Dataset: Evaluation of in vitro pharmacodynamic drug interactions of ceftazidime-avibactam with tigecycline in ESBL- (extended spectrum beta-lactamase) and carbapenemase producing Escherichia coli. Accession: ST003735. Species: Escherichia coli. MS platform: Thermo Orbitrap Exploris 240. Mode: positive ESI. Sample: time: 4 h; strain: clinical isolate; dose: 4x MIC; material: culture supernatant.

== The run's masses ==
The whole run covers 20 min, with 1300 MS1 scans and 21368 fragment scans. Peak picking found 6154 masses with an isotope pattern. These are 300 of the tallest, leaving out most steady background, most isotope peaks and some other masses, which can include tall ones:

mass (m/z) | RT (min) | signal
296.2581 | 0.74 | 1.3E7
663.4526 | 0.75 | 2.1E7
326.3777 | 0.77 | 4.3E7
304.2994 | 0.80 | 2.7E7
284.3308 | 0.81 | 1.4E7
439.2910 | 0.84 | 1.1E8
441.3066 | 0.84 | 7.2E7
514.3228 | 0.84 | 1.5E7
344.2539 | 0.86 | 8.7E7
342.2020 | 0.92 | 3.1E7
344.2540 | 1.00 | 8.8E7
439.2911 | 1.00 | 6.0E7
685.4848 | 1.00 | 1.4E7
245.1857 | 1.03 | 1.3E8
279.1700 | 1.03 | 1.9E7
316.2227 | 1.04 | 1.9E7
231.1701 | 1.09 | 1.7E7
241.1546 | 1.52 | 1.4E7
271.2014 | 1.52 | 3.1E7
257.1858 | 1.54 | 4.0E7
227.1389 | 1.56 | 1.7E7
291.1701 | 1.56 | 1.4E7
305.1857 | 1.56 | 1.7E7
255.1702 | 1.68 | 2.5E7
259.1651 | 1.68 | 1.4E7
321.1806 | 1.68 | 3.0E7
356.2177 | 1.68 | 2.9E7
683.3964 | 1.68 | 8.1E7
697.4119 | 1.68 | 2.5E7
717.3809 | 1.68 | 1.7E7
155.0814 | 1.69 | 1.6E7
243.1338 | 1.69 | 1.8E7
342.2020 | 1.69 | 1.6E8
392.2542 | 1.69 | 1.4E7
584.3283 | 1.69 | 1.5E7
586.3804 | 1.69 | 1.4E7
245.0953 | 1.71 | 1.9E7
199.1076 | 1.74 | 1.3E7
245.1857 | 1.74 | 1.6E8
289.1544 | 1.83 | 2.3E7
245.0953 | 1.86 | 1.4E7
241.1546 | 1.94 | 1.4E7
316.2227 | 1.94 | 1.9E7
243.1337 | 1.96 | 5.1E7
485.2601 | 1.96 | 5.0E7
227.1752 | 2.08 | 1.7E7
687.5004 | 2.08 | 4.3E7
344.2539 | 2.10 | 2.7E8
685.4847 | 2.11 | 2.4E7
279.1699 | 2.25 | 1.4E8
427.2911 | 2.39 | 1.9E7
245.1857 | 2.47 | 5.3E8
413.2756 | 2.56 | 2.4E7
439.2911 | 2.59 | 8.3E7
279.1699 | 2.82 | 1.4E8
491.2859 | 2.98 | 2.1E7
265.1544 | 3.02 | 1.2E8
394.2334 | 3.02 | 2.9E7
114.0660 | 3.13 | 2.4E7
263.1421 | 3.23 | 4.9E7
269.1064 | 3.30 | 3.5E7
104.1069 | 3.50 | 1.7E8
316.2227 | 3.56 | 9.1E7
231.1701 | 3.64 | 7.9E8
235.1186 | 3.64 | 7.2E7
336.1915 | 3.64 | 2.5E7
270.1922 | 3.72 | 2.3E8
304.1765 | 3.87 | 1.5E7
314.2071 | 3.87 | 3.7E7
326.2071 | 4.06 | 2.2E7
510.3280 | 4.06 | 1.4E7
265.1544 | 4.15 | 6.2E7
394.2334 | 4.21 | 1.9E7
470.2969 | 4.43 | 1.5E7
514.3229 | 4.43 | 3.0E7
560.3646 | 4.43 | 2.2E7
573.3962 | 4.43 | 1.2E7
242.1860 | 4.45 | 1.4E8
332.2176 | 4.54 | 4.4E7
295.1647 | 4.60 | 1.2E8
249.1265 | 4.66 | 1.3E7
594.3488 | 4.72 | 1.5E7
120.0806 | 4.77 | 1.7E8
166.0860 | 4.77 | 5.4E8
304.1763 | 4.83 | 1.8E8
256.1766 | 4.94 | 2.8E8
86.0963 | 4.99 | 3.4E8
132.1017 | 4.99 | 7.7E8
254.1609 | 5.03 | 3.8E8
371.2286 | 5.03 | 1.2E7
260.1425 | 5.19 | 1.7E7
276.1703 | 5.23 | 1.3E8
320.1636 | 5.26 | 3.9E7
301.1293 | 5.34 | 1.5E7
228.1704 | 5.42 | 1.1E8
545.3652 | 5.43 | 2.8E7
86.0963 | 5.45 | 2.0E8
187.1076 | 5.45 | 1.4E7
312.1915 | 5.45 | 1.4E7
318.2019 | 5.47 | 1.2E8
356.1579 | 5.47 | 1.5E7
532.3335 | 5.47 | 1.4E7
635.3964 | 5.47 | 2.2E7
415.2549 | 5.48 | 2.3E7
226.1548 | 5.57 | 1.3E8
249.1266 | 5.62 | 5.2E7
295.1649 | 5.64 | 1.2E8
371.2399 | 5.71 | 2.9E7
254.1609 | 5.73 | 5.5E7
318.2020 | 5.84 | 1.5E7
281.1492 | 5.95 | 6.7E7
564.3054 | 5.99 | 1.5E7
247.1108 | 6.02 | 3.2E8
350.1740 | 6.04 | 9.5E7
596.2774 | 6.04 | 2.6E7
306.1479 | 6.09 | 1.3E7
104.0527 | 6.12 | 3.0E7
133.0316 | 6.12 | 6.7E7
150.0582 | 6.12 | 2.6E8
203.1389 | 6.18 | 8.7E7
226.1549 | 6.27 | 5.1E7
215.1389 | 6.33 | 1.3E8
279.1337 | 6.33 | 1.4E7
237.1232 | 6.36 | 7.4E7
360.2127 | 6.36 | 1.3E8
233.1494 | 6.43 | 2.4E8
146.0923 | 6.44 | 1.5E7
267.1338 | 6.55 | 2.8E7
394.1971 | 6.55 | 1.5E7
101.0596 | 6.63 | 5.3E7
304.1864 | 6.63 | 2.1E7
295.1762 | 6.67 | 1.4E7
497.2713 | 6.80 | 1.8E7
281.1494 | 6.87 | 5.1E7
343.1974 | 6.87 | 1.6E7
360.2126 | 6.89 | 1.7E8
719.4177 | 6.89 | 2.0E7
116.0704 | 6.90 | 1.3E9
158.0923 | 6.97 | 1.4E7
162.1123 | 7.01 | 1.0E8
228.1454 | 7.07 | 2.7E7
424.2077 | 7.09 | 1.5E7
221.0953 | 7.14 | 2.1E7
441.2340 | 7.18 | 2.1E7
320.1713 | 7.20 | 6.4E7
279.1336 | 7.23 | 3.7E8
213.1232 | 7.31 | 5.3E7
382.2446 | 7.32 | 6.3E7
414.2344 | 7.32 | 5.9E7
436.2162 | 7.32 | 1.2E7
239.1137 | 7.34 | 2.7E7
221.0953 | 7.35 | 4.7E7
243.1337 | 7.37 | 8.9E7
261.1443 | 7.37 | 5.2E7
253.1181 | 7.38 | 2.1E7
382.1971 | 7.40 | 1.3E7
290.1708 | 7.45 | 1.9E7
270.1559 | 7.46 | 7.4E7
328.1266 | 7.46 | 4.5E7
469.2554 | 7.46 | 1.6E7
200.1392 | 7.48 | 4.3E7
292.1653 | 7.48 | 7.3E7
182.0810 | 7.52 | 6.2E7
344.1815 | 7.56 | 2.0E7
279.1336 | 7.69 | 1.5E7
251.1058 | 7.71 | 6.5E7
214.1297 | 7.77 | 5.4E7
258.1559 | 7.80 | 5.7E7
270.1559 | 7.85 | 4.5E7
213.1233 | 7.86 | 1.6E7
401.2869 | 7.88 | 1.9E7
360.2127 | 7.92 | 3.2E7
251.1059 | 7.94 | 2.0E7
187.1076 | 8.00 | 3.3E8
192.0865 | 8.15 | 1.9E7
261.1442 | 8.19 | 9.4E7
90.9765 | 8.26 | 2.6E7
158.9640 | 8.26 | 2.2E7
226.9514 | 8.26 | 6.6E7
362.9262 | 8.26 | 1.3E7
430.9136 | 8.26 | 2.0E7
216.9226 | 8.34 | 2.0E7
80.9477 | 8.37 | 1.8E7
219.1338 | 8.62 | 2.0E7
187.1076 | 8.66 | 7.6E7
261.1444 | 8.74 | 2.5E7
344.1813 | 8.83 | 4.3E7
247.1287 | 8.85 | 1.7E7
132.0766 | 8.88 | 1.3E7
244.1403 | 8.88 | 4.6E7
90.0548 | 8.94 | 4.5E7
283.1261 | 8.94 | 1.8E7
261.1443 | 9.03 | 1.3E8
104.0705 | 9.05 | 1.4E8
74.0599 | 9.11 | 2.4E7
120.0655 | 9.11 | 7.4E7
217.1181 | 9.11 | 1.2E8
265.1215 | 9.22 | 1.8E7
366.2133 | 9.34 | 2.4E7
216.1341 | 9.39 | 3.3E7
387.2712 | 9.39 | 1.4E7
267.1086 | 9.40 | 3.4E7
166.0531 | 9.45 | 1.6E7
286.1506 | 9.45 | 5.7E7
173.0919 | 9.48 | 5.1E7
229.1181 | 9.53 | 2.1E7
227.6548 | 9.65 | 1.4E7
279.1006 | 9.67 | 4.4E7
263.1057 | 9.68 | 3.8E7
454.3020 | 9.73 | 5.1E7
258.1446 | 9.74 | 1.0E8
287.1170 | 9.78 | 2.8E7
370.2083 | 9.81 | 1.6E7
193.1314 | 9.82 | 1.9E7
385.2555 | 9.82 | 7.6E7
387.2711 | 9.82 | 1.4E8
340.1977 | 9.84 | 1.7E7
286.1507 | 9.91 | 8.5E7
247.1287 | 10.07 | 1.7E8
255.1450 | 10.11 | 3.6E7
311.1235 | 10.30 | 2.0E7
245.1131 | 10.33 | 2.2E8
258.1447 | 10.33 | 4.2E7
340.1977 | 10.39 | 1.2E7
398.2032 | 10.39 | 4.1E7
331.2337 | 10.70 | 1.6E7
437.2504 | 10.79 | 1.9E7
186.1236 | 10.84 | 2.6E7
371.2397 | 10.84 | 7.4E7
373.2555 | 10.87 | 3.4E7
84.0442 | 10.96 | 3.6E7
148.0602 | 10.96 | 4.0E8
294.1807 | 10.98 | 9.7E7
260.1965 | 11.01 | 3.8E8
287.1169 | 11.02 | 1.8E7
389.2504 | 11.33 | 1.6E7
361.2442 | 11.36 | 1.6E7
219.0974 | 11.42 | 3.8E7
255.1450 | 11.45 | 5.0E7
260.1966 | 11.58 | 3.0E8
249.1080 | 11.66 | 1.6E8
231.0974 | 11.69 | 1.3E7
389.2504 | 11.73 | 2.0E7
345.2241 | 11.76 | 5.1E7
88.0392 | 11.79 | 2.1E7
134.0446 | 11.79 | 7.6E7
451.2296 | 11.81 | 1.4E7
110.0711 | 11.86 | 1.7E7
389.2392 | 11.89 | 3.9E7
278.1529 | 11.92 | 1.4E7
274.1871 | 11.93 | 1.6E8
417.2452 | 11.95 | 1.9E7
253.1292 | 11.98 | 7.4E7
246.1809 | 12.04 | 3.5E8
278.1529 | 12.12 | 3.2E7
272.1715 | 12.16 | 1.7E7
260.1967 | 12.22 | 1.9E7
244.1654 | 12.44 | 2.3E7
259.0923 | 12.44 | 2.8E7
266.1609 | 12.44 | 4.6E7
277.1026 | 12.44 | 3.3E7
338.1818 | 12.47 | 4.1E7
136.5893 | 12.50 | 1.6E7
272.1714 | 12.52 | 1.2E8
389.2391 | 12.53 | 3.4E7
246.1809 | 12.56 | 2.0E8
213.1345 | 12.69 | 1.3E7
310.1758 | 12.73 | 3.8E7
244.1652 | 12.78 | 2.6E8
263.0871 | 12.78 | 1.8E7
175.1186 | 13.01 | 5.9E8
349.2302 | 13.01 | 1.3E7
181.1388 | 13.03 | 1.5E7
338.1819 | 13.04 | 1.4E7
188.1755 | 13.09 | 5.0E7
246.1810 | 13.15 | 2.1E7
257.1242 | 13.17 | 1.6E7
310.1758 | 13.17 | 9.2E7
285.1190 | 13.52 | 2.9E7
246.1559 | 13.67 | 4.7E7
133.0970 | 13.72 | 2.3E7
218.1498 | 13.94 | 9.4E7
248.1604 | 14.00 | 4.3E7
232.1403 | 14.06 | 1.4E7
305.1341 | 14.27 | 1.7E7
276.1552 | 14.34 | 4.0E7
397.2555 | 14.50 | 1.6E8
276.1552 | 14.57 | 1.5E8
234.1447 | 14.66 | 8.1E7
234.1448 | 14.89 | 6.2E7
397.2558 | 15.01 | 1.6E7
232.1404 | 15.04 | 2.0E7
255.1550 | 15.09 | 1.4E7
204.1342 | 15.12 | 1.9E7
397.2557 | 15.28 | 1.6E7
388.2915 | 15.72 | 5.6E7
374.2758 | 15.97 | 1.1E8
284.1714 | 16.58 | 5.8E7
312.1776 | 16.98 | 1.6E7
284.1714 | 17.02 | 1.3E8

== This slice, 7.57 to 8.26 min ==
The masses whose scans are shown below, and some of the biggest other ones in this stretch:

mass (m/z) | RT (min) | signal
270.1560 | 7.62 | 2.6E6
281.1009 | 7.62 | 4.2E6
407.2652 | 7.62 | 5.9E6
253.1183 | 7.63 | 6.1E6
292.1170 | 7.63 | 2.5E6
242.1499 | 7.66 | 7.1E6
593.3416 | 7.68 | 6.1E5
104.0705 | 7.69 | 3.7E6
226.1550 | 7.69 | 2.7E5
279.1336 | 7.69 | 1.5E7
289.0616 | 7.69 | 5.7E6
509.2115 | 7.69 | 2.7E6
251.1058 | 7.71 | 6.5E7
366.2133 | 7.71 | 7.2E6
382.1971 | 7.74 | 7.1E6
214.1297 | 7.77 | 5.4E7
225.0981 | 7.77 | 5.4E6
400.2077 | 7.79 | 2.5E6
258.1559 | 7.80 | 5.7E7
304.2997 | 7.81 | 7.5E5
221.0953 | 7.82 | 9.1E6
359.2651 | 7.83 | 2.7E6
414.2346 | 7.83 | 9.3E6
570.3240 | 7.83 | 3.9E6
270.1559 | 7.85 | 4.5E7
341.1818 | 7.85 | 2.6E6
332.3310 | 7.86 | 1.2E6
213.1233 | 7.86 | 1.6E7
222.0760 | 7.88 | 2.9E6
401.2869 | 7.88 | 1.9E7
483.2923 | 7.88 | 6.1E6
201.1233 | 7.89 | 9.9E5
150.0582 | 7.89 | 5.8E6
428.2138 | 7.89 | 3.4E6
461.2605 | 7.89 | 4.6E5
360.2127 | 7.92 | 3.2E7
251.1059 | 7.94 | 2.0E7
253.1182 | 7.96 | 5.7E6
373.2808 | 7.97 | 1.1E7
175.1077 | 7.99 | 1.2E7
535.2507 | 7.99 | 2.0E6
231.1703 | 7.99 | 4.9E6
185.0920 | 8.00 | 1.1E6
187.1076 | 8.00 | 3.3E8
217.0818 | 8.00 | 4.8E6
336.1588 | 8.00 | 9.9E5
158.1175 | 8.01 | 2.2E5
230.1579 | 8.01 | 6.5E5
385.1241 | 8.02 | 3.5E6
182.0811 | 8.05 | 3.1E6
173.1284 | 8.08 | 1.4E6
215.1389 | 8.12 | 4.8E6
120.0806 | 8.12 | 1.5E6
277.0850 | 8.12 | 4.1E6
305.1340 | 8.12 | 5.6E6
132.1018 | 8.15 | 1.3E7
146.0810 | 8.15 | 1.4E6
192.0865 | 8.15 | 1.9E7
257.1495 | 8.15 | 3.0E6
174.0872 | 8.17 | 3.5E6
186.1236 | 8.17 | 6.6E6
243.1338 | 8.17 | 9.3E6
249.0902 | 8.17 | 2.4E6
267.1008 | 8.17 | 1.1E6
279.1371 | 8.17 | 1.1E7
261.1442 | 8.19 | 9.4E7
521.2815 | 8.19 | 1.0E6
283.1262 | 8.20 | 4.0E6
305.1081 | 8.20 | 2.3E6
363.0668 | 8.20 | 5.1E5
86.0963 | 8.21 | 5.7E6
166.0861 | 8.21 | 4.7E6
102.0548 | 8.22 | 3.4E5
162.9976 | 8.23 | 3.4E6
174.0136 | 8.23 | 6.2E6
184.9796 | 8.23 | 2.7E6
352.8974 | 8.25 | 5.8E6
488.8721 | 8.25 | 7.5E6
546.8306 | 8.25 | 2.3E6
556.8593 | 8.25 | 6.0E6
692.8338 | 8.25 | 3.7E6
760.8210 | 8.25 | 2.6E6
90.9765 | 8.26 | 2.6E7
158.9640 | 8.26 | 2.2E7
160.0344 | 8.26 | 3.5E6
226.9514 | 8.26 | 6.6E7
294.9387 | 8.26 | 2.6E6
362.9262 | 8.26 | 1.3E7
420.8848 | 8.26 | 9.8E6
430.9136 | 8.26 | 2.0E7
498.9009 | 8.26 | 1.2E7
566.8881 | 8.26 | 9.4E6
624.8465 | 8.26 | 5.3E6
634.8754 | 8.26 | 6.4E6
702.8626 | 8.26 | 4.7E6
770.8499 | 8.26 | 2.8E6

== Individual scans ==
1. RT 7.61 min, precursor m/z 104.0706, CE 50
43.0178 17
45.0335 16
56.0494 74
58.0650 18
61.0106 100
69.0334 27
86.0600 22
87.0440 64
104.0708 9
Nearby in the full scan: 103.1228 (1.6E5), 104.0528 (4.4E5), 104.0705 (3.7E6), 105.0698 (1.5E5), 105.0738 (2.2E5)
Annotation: Ion C4H10NO2+, likely [M+H]+ of C4H9NO2; structure open. Estimated probability 0.84.
Structure candidates for C4H9NO2 [M+H]+, most likely first:
0.11 (3-aminooxetan-3-yl)methanol, NC1(CO)COC1
0.89 not listed
Peak assignments:
43.0178: C2H3O+ (C2H7NO lost)
45.0335: C2H5O+ (C2H5NO lost)
56.0494: C3H6N+ (CH4O2 lost)
58.0650: C3H8N+ (CH2O2 lost)
69.0334: C4H5O+ (H2O + NH3 lost)
86.0600: C4H8NO+ (H2O lost)
87.0440: C4H7O2+ (NH3 lost)
104.0708: C4H10NO2+ (precursor)

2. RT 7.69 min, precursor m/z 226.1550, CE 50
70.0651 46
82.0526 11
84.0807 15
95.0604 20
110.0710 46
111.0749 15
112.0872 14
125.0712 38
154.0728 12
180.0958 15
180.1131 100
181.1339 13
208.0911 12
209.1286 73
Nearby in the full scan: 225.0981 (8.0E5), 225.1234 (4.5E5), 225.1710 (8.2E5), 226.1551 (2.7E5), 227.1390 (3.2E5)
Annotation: Ion formula probably C11H20N3O2+. Estimated probability 0.73. The spectrum may be mixed.
Peak assignments:
70.0651: C4H8N+
84.0807: C5H10N+
95.0604: C5H7N2+
110.0710: C5H8N3+
112.0872: C5H10N3+
125.0712: C6H9N2O+
154.0728: C7H10N2O2+•
180.1131: C9H14N3O+ (C2H6O lost)
181.1339: C10H17N2O+ (CH3NO lost)
209.1286: C11H17N2O2+ (NH3 lost)

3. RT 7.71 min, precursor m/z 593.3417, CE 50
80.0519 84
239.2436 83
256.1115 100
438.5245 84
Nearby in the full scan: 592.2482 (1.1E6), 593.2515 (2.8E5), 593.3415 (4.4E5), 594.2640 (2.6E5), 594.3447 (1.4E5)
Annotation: Composition C27H50KN6O6+; not identified further. Another ion of the same compound would help confirm this.

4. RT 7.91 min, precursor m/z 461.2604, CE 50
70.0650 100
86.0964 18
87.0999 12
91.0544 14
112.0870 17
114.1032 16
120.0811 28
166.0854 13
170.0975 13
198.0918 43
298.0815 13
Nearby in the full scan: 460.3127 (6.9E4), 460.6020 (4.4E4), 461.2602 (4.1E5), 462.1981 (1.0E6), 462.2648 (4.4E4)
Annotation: Ion C20H37N4O8+, likely [M+H]+ of C20H36N4O8; structure open. A better scan would help confirm this. Estimated probability 0.93.
Peak assignments:
70.0650: C4H8N+
86.0964: C5H12N+
91.0544: C7H7+
112.0870: C5H10N3+
114.1032: C5H12N3+
120.0811: C8H10N+
166.0854: C9H12NO2+
198.0918: C13H12NO+

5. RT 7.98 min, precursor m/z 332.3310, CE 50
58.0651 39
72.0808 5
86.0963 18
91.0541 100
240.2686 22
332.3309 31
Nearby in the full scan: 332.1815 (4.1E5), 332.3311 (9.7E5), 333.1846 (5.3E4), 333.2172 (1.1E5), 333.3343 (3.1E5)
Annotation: Composition C23H42N+; not identified further. Estimated probability 1.00. Class: Benzene and substituted derivatives.
Peak assignments:
58.0651: C3H8N+
72.0808: C4H10N+
86.0963: C5H12N+
91.0541: C7H7+
240.2686: C16H34N+ (C7H8 lost)
332.3309: C23H42N+ (precursor)

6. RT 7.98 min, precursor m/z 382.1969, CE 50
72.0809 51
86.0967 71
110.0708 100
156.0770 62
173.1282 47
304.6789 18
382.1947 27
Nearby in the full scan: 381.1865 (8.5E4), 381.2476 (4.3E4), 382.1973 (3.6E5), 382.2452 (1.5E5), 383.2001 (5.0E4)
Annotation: Ion C18H28N3O6+, likely [M+H]+ of C18H27N3O6; structure open. Estimated probability 0.98.
Peak assignments:
72.0809: C4H10N+
86.0967: C5H12N+
110.0708: C5H8N3+
156.0770: C6H10N3O2+
173.1282: C8H17N2O2+
382.1947: C18H28N3O6+ (precursor)

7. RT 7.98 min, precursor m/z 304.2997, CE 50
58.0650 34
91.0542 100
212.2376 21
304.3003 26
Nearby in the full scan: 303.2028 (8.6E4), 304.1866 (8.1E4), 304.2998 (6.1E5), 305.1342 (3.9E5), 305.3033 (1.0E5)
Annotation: Composition C21H38N+; not identified further. Estimated probability 1.00. Class: Benzene and substituted derivatives.
Peak assignments:
58.0650: C3H8N+
91.0542: C7H7+
212.2376: C14H30N+ (C7H8 lost)
304.3003: C21H38N+ (precursor)

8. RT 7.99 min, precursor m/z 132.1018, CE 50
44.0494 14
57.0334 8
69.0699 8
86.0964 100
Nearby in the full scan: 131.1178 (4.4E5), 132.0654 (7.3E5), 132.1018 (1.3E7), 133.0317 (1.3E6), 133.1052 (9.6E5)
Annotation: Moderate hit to Leucine, C(C)(C)CC(N)C(=O)O; C6H13NO2 as [M+H]+. The formula is firmer than the structure. Could also be Norleucine (CCCCC(N)C(=O)O).
Peak assignments:
44.0494: C2H6N+ (C4H8O2 lost)
69.0699: C5H9+ (CH5NO2 lost)
86.0964: C5H12N+ (CH2O2 lost)

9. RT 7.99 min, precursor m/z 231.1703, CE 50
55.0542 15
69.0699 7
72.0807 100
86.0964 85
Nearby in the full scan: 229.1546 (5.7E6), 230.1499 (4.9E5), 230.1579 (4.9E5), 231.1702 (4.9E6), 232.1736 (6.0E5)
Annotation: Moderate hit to ValylIsoleucine, NC(C(=O)NC(C(=O)O)C(C)CC)C(C)C; C11H22N2O3 as [M+H]+. The formula is firmer than the structure. Compound class: Carboxylic acids and derivatives.
Peak assignments:
55.0542: C4H7+
72.0807: C4H10N+
86.0964: C5H12N+

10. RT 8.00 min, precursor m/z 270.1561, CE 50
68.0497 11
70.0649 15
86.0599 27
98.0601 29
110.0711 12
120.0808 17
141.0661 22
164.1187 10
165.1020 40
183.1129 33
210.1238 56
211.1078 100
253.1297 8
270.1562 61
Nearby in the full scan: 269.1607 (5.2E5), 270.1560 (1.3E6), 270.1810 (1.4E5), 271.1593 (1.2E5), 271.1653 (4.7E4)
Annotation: Ion C11H20N5O3+, likely [M+H]+ of C11H19N5O3; structure open. Estimated probability 0.99. Class: Carboxylic acids and derivatives.
Structure candidates for C11H19N5O3 [M+H]+, most likely first:
0.20 N=C(N)NCCCC1NC(=O)C2CC(O)CN2C1=O (in silico)
0.80 not listed
Peak assignments:
68.0497: C4H6N+
70.0649: C4H8N+
86.0599: C4H8NO+
98.0601: C5H8NO+
110.0711: C5H8N3+
120.0808: C8H10N+
141.0661: C6H9N2O2+
164.1187: C9H14N3+
165.1020: C9H13N2O+
183.1129: C9H15N2O2+ (C2H5N3O lost)
210.1238: C10H16N3O2+ (CH4N2O lost)
211.1078: C10H15N2O3+ (CH5N3 lost)
253.1297: C11H17N4O3+ (NH3 lost)
270.1562: C11H20N5O3+ (precursor)

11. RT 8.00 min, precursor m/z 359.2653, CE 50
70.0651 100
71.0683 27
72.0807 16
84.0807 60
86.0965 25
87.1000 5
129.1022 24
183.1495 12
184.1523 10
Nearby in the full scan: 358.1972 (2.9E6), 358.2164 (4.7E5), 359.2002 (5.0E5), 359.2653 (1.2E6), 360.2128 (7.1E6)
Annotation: Ion C17H35N4O4+, likely [M+H]+ of C17H34N4O4; structure open. Estimated probability 0.99.
Peak assignments:
70.0651: C4H8N+
72.0807: C4H10N+
84.0807: C5H10N+
86.0965: C5H12N+
129.1022: C6H13N2O+
183.1495: C10H19N2O+

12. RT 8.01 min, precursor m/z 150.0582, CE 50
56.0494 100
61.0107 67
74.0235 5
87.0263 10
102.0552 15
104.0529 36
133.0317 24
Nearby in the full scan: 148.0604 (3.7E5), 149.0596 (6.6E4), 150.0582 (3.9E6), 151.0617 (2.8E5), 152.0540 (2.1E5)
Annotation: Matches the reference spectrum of Methionine. Formula C5H11NO2S, ion [M+H]+, structure S(C)CCC(N)C(=O)O.
Peak assignments:
56.0494: C3H6N+ (C2H6O2S lost)
61.0107: C2H5S+ (C3H7NO2 lost)
74.0235: C2H4NO2+ (C3H8S lost)
87.0263: C4H7S+ (CH5NO2 lost)
102.0552: C4H8NO2+ (CH4S lost)
104.0529: C4H10NS+ (CH2O2 lost)
133.0317: C5H9O2S+ (NH3 lost)

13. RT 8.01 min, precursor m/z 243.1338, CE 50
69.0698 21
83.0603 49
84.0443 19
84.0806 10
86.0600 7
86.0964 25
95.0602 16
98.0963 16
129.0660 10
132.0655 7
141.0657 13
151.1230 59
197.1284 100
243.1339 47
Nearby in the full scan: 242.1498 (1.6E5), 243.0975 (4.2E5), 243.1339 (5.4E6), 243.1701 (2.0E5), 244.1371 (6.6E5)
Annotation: Composition C11H19N2O4+; not identified further. May be an in-source fragment. Estimated probability 1.00.
Peak assignments:
69.0698: C5H9+
83.0603: C4H7N2+
84.0443: C4H6NO+
84.0806: C5H10N+
86.0600: C4H8NO+
86.0964: C5H12N+
95.0602: C5H7N2+
98.0963: C6H12N+
129.0660: C5H9N2O2+
132.0655: C5H10NO3+
141.0657: C6H9N2O2+
151.1230: C9H15N2+ (C2H4O4 lost)
197.1284: C10H17N2O2+ (CH2O2 lost)
243.1339: C11H19N2O4+ (precursor)

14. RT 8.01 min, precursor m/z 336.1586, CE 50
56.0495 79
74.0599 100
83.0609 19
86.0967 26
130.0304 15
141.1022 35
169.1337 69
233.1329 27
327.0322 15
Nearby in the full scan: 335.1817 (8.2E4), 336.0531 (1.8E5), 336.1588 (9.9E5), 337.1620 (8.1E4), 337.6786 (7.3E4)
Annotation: Ion C13H26N3O5S+, likely [M+H]+ of C13H25N3O5S; structure open. Estimated probability 0.97. Class: Polypeptides.
Peak assignments:
56.0495: C3H6N+
74.0599: C3H8NO+
83.0609: C4H7N2+
86.0967: C5H12N+
141.1022: C7H13N2O+
169.1337: C9H17N2O+

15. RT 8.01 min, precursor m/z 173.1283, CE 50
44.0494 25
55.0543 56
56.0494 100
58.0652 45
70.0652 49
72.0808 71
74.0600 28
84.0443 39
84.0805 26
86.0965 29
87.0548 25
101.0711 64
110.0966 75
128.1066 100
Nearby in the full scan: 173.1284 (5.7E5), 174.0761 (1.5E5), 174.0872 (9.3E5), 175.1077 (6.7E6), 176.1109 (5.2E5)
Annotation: Composition C8H17N2O2+; not identified further. Estimated probability 0.99.
Peak assignments:
44.0494: C2H6N+
55.0543: C4H7+
56.0494: C3H6N+
58.0652: C3H8N+
70.0652: C4H8N+
72.0808: C4H10N+
74.0600: C3H8NO+ (C5H9NO lost)
84.0443: C4H6NO+ (C4H11NO lost)
84.0805: C5H10N+ (C3H7NO2 lost)
86.0965: C5H12N+ (C3H5NO2 lost)
87.0548: C3H7N2O+ (C5H10O lost)
101.0711: C4H9N2O+ (C4H8O lost)
110.0966: C7H12N+ (CH5NO2 lost)
128.1066: C7H14NO+ (CH3NO lost)

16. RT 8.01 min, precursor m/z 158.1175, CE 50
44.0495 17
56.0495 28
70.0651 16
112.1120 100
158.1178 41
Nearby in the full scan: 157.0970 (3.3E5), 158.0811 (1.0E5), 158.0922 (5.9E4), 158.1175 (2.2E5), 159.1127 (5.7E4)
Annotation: Ion C8H16NO2+, likely [M+H]+ of C8H15NO2; structure open. Estimated probability 0.85.
Structure candidates for C8H15NO2 [M+H]+, most likely first:
0.15 2-(ethenylamino)-4-methylpentanoic acid, C=CNC(CC(C)C)C(=O)O
0.09 2-methyl-4-(2-methylpropyl)-1,3-oxazolidin-5-one, CC(C)CC1NC(C)OC1=O
0.06 2-(pentylideneamino)propanoic acid, CCCCC=NC(C)C(=O)O
0.05 C=CNC(C(=O)O)C(C)CC (in silico)
0.65 not listed
Peak assignments:
44.0495: C2H6N+
56.0495: C3H6N+
70.0651: C4H8N+ (C4H8O2 lost)
112.1120: C7H14N+ (CH2O2 lost)
158.1178: C8H16NO2+ (precursor)

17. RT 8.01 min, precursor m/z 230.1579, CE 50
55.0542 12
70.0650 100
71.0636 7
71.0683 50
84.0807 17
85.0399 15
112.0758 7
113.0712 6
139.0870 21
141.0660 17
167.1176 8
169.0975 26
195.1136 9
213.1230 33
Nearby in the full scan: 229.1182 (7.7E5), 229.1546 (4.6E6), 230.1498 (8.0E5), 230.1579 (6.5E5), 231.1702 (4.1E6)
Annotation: [M+H]+ of C11H20N2O3; a weak lead is Pro-ile, CCC(C)C(NC(=O)C1CCCN1)C(=O)O or something close to it. What was isolated is the M+1 isotope of that ion. Estimated probability 0.52. The spectrum may be mixed.

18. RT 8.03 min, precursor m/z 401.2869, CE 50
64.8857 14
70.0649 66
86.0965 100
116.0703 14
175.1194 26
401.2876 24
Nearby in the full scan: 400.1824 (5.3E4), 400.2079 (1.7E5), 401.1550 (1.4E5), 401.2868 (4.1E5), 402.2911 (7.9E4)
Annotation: isoleucylleucylarginine, CCC(C)C(N)C(=O)NC(CC(C)C)C(=O)NC(CCCN=C(N)N)C(=O)O or a close isomer (C18H36N6O4, [M+H]+). Estimated probability 0.94. Class: Polypeptides.
Peak assignments:
70.0649: C4H8N+
86.0965: C5H12N+
116.0703: C5H10NO2+
175.1194: C6H15N4O2+
401.2876: C18H37N6O4+ (precursor)

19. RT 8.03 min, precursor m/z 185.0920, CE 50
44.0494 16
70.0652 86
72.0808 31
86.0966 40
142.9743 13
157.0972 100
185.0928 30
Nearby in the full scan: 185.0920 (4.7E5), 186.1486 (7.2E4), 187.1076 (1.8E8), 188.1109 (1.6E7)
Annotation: Composition C8H13N2O3+; not identified further. Estimated probability 0.99.
Peak assignments:
44.0494: C2H6N+
70.0652: C4H8N+
72.0808: C4H10N+
86.0966: C5H12N+ (C3HNO3 lost)
157.0972: C7H13N2O2+ (CO lost)
185.0928: C8H13N2O3+ (precursor)

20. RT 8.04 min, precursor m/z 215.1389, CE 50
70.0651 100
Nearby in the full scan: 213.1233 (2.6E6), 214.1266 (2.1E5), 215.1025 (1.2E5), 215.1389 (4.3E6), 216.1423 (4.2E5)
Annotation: Composition C10H19N2O3+; not identified further. Estimated probability 1.00. Class: Carboxylic acids and derivatives.
Peak assignments:
70.0651: C4H8N+

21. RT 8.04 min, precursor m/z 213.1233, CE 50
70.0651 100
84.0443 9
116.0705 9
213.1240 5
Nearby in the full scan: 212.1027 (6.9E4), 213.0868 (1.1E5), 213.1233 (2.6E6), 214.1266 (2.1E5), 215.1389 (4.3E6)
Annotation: Composition C10H17N2O3+; not identified further. May be an in-source fragment. Estimated probability 1.00.
Peak assignments:
70.0651: C4H8N+
84.0443: C4H6NO+
116.0705: C5H10NO2+ (C5H7NO lost)
213.1240: C10H17N2O3+ (precursor)

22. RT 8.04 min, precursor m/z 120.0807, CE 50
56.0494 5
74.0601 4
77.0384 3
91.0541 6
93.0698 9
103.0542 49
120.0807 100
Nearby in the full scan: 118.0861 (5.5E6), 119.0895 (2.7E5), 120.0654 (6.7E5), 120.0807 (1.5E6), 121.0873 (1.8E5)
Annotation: Composition C8H10N+; not identified further. May be an in-source fragment. Estimated probability 1.00.
Peak assignments:
56.0494: C3H6N+ (C5H4 lost)
77.0384: C6H5+ (C2H5N lost)
91.0541: C7H7+ (CH3N lost)
93.0698: C7H9+ (HCN lost)
103.0542: C8H7+ (NH3 lost)
120.0807: C8H10N+ (precursor)

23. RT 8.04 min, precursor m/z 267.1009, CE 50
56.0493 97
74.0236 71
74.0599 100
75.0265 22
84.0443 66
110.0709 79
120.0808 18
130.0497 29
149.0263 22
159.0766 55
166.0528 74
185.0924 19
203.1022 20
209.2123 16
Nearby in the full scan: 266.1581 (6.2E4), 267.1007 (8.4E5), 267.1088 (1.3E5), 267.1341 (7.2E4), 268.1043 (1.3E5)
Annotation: Ion C9H19N2O5S+, likely [M+H]+ of C9H18N2O5S; structure open. Estimated probability 0.97.
Structure candidates for C9H18N2O5S [M+H]+, most likely first:
0.17 CC(O)C(N)C(=O)NC(CCS(C)=O)C(=O)O
0.83 not listed
Peak assignments:
56.0493: C3H6N+
74.0236: C2H4NO2+
74.0599: C3H8NO+
84.0443: C4H6NO+
120.0808: C8H10N+
130.0497: C5H8NO3+
149.0263: C5H9O3S+
159.0766: C6H11N2O3+
166.0528: C5H12NO3S+
185.0924: C8H13N2O3+
203.1022: C8H15N2O4+ (CH4OS lost)

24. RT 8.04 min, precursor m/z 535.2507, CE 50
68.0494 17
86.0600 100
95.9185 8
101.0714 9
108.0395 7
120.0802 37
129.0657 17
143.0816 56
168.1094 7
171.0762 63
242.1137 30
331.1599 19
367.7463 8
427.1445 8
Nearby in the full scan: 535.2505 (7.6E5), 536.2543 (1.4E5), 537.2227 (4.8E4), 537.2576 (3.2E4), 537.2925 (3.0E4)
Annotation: Ion C24H35N6O8+, likely [M+H]+ of C24H34N6O8; structure open. Estimated probability 0.94. Class: Carboxylic acids and derivatives.
Structure candidates for C24H34N6O8 [M+H]+, most likely first:
0.19 CC(NC(=O)C(C)NC(=O)CNC(=O)C1CC(O)CN1C(=O)C(Cc1ccccc1)NC(=O)CN)C(=O)O (in silico)
0.81 not listed
Peak assignments:
68.0494: C4H6N+
86.0600: C4H8NO+
101.0714: C4H9N2O+
120.0802: C8H10N+
129.0657: C5H9N2O2+
143.0816: C6H11N2O2+
171.0762: C7H11N2O3+
242.1137: C10H16N3O4+

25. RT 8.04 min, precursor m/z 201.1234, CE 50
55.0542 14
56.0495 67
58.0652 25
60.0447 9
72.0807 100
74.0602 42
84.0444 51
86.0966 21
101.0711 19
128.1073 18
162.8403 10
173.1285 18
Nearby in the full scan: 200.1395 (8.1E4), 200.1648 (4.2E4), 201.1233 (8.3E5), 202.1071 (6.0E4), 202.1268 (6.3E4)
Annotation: Composition C9H17N2O3+; not identified further. Estimated probability 1.00.
Peak assignments:
55.0542: C4H7+
56.0495: C3H6N+
58.0652: C3H8N+
60.0447: C2H6NO+
72.0807: C4H10N+
74.0602: C3H8NO+
84.0444: C4H6NO+
86.0966: C5H12N+
101.0711: C4H9N2O+
128.1073: C7H14NO+ (C2H3NO2 lost)
173.1285: C8H17N2O2+ (CO lost)

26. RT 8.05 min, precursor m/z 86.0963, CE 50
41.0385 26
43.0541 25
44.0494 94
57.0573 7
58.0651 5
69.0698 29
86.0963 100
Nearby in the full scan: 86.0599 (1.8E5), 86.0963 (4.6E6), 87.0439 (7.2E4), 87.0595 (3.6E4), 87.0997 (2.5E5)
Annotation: Composition C5H12N+; not identified further. Estimated probability 1.00.
Peak assignments:
41.0385: C3H5+ (C2H7N lost)
43.0541: C3H7+ (C2H5N lost)
44.0494: C2H6N+ (C3H6 lost)
58.0651: C3H8N+ (C2H4 lost)
69.0698: C5H9+ (NH3 lost)
86.0963: C5H12N+ (precursor)

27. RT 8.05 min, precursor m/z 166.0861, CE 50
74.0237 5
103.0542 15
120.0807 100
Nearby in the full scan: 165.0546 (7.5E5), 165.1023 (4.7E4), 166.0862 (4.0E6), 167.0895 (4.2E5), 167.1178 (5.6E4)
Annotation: Level 2: Phenylalanine | C9H11NO2 | [M+H]+ | NC(Cc1ccccc1)C(=O)O.
Peak assignments:
103.0542: C8H7+ (CH5NO2 lost)
120.0807: C8H10N+ (CH2O2 lost)

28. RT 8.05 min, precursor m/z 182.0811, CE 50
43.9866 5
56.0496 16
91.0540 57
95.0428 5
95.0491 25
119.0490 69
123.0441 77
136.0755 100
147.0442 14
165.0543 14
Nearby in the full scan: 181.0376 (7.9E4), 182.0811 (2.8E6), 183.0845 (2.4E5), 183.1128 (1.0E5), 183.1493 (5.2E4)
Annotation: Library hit: Tyrosine; C9H11NO3; [M+H]+; NC(Cc1ccc(O)cc1)C(=O)O. Class: Organic acids and derivatives > Carboxylic acids and derivatives.
Peak assignments:
91.0540: C7H7+ (C2H5NO3 lost)
95.0491: C6H7O+ (C3H5NO2 lost)
119.0490: C8H7O+ (CH5NO2 lost)
123.0441: C7H7O2+ (C2H5NO lost)
136.0755: C8H10NO+ (CH2O2 lost)
147.0442: C9H7O2+ (H2O + NH3 lost)

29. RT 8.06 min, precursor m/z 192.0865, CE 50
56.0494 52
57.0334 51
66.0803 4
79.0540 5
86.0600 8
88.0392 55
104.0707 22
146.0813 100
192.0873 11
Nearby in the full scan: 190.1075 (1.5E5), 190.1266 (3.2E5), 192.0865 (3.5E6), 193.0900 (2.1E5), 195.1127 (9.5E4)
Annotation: Ion C7H14NO5+, likely [M+H]+ of C7H13NO5; structure open. Estimated probability 0.98.
Structure candidates for C7H13NO5 [M+H]+, most likely first:
0.34 CC1(C(=O)O)NC(CO)(CO)CO1
0.66 not listed
Peak assignments:
56.0494: C3H6N+
57.0334: C3H5O+
79.0540: C6H7+
86.0600: C4H8NO+
88.0392: C3H6NO2+
104.0707: C4H10NO2+ (C3H4O3 lost)
146.0813: C6H12NO3+ (CH2O2 lost)
192.0873: C7H14NO5+ (precursor)

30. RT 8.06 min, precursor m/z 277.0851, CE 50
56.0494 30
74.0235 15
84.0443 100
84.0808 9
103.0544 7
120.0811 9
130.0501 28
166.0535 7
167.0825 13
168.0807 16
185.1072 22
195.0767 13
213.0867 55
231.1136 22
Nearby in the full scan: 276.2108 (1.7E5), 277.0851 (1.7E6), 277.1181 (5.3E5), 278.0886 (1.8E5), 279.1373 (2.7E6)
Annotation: Composition C10H17N2O5S+; not identified further. Estimated probability 0.98. Class: Carboxylic acids and derivatives.
Structure candidates, most likely first:
0.15 C[S+]([O-])CCC(NC(=O)C(N)CCC(=O)O)C(=O)O as [M+H-H2O]+
0.06 CS(=O)CCC(NC(=O)C1CCC(=O)N1)C(=O)O as [M+H]+ (in silico)
0.79 not listed
Peak assignments:
56.0494: C3H6N+
74.0235: C2H4NO2+
84.0443: C4H6NO+
84.0808: C5H10N+
103.0544: C8H7+
120.0811: C8H10N+
130.0501: C5H8NO3+
166.0535: C5H12NO3S+
195.0767: C9H11N2O3+
213.0867: C9H13N2O4+ (CH4OS lost)

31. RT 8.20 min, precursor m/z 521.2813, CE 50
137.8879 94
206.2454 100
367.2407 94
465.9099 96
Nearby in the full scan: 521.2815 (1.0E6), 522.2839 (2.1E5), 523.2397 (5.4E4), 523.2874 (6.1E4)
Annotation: Ion formula probably C22H41N4O10+. Another ion of the same compound would help confirm this. Much of the strong signal is not assigned to this ion.

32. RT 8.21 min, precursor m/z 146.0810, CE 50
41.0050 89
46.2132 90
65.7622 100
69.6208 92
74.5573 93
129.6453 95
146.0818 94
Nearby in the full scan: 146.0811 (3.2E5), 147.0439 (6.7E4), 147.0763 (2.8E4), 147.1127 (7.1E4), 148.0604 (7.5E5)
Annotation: Comes out with scan 29, whose fragments include this mass, so it may be a piece broken off in the ion source. From this scan alone: Composition C6H12NO3+; not identified further. A better scan would help confirm this. Much of the strong signal is not assigned to this ion.

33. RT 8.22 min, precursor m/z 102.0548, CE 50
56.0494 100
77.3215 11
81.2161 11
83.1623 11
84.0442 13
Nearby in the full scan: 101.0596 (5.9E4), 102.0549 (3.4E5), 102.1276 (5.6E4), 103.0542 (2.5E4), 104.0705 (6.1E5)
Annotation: Composition C4H8NO2+; not identified further. May be an in-source fragment. Estimated probability 1.00.
Peak assignments:
56.0494: C3H6N+ (CH2O2 lost)
84.0442: C4H6NO+ (H2O lost)

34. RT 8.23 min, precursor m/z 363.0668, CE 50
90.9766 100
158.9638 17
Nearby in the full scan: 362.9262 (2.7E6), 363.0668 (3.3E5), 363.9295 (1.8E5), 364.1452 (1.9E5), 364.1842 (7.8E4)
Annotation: Reads as inorganic or metal-containing ion. A better scan would help confirm this. Estimated probability 0.78. The spectrum may be mixed.

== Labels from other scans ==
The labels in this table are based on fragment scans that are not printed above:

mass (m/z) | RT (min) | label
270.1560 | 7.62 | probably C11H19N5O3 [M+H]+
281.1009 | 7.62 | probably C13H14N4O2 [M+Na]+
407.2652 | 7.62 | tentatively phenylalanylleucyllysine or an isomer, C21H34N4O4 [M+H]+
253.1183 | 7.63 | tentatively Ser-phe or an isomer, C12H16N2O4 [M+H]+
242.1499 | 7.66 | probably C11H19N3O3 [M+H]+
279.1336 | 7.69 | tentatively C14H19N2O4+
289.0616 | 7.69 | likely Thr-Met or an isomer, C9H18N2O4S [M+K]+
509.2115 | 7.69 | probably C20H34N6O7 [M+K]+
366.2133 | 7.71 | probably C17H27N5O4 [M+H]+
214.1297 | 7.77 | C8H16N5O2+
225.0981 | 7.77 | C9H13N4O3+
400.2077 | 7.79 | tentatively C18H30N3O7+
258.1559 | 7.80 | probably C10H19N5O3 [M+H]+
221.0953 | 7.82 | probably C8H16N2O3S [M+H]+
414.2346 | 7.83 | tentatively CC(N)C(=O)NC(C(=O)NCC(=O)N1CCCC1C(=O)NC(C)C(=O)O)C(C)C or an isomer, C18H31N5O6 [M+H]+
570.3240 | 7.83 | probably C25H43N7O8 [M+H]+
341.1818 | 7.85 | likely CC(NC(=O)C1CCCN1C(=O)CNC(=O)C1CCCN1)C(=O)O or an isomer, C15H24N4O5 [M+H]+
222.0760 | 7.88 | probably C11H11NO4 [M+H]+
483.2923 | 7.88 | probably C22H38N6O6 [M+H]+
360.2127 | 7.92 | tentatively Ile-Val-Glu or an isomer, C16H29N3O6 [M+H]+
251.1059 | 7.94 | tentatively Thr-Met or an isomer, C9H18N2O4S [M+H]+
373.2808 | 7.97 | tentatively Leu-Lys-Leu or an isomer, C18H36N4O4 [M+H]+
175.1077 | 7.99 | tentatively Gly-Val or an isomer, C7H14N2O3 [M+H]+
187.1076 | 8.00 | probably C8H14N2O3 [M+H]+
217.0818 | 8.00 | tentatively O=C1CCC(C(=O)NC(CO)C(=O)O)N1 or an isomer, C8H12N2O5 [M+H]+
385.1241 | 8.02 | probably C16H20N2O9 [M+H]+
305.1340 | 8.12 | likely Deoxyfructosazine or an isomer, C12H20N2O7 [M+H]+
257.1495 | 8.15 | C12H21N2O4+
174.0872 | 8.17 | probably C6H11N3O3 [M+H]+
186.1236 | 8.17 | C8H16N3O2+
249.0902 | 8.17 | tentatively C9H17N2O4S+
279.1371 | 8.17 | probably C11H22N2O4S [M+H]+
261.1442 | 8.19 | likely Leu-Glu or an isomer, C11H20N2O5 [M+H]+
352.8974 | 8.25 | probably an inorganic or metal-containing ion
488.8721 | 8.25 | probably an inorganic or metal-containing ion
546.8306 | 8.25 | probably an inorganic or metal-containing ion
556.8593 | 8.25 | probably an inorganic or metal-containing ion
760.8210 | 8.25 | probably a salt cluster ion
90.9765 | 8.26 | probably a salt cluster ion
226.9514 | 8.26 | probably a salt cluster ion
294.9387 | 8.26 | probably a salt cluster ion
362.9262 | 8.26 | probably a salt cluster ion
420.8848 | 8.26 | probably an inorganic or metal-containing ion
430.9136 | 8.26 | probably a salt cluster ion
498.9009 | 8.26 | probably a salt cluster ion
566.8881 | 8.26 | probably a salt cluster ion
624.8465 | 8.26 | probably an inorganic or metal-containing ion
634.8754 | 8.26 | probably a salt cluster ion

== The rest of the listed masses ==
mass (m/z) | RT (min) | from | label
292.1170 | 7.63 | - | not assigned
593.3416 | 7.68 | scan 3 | probably C27H50KN6O6+
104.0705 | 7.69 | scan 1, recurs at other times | probably C4H9NO2 [M+H]+ (perhaps background, or a peak's tail)
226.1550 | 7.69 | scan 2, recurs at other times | tentatively C11H20N3O2+ (the spectrum may be mixed) (perhaps background, or a peak's tail)
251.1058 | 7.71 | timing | probably [M+H]+ of the molecule that gives 289.0616 (likely Thr-Met or an isomer)
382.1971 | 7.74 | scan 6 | probably C18H27N3O6 [M+H]+
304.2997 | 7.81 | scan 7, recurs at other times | C21H38N+ (perhaps background, or a peak's tail)
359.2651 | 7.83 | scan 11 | probably C17H34N4O4 [M+H]+
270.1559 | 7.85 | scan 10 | probably C11H19N5O3 [M+H]+
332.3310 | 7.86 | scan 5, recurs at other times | C23H42N+ (perhaps background, or a peak's tail)
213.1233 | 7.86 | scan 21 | C10H17N2O3+
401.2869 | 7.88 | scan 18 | isoleucylleucylarginine or an isomer, C18H36N6O4 [M+H]+
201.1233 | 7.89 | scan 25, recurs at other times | C9H17N2O3+ (perhaps background, or a peak's tail)
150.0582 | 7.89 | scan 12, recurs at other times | putatively Methionine, C5H11NO2S [M+H]+ (perhaps background, or a peak's tail)
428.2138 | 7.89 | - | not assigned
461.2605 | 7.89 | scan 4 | probably C20H36N4O8 [M+H]+
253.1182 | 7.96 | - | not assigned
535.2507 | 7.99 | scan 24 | probably C24H34N6O8 [M+H]+
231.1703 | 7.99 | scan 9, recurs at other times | tentatively ValylIsoleucine or an isomer, C11H22N2O3 [M+H]+ (perhaps background, or a peak's tail)
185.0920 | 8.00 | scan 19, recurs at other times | C8H13N2O3+ (perhaps background, or a peak's tail)
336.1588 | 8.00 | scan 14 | probably C13H25N3O5S [M+H]+
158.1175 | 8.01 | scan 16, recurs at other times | probably C8H15NO2 [M+H]+ (perhaps background, or a peak's tail)
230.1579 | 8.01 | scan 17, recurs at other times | perhaps an isotope peak of C11H21N2O3+ (perhaps background, or a peak's tail)
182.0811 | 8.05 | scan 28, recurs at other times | putatively Tyrosine, C9H11NO3 [M+H]+ (perhaps background, or a peak's tail)
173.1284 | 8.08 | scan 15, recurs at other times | C8H17N2O2+ (perhaps background, or a peak's tail)
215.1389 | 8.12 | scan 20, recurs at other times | C10H19N2O3+ (perhaps background, or a peak's tail)
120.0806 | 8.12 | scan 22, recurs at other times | C8H10N+ (perhaps background, or a peak's tail)
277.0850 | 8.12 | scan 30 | C10H17N2O5S+
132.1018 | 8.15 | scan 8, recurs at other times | tentatively Leucine or an isomer, C6H13NO2 [M+H]+ (perhaps background, or a peak's tail)
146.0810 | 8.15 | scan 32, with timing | C6H12NO3+, probably an in-source fragment of the molecule that gives 192.0865 (C7H13NO5)
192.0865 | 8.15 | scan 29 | probably C7H13NO5 [M+H]+
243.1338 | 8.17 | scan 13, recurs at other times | C11H19N2O4+ (perhaps background, or a peak's tail)
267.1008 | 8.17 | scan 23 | probably C9H18N2O5S [M+H]+
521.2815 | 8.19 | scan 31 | tentatively C22H41N4O10+ (the spectrum may be mixed)
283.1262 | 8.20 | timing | probably [M+Na]+ of the molecule that gives 261.1442 (likely Leu-Glu or an isomer)
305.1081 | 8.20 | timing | probably [M+2Na-H]+ of the molecule that gives 261.1442 (likely Leu-Glu or an isomer)
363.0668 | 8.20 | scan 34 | probably an inorganic or metal-containing ion
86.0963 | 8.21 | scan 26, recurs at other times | C5H12N+ (perhaps background, or a peak's tail)
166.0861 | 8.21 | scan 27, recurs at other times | putatively Phenylalanine, C9H11NO2 [M+H]+ (perhaps background, or a peak's tail)
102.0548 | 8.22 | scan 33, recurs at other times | C4H8NO2+ (perhaps background, or a peak's tail)
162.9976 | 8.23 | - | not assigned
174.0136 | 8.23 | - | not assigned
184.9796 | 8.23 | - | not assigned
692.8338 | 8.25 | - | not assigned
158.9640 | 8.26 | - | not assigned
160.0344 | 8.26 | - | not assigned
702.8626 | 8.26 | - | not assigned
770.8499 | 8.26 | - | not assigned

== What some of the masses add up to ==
- At 7.69 min, 2 masses probably come from one molecule, likely Thr-Met or an isomer (C9H18N2O4S): 289.0616 [M+K]+ and 251.1058 [M+H]+.
- At 8.15 min, 2 masses probably come from one molecule, C7H13NO5: 192.0865 [M+H]+ and 146.0810 fragment.
- At 8.19 min, 3 masses probably come from one molecule, likely Leu-Glu or an isomer (C11H20N2O5): 261.1442 [M+H]+, 283.1262 [M+Na]+ and 305.1081 [M+2Na-H]+.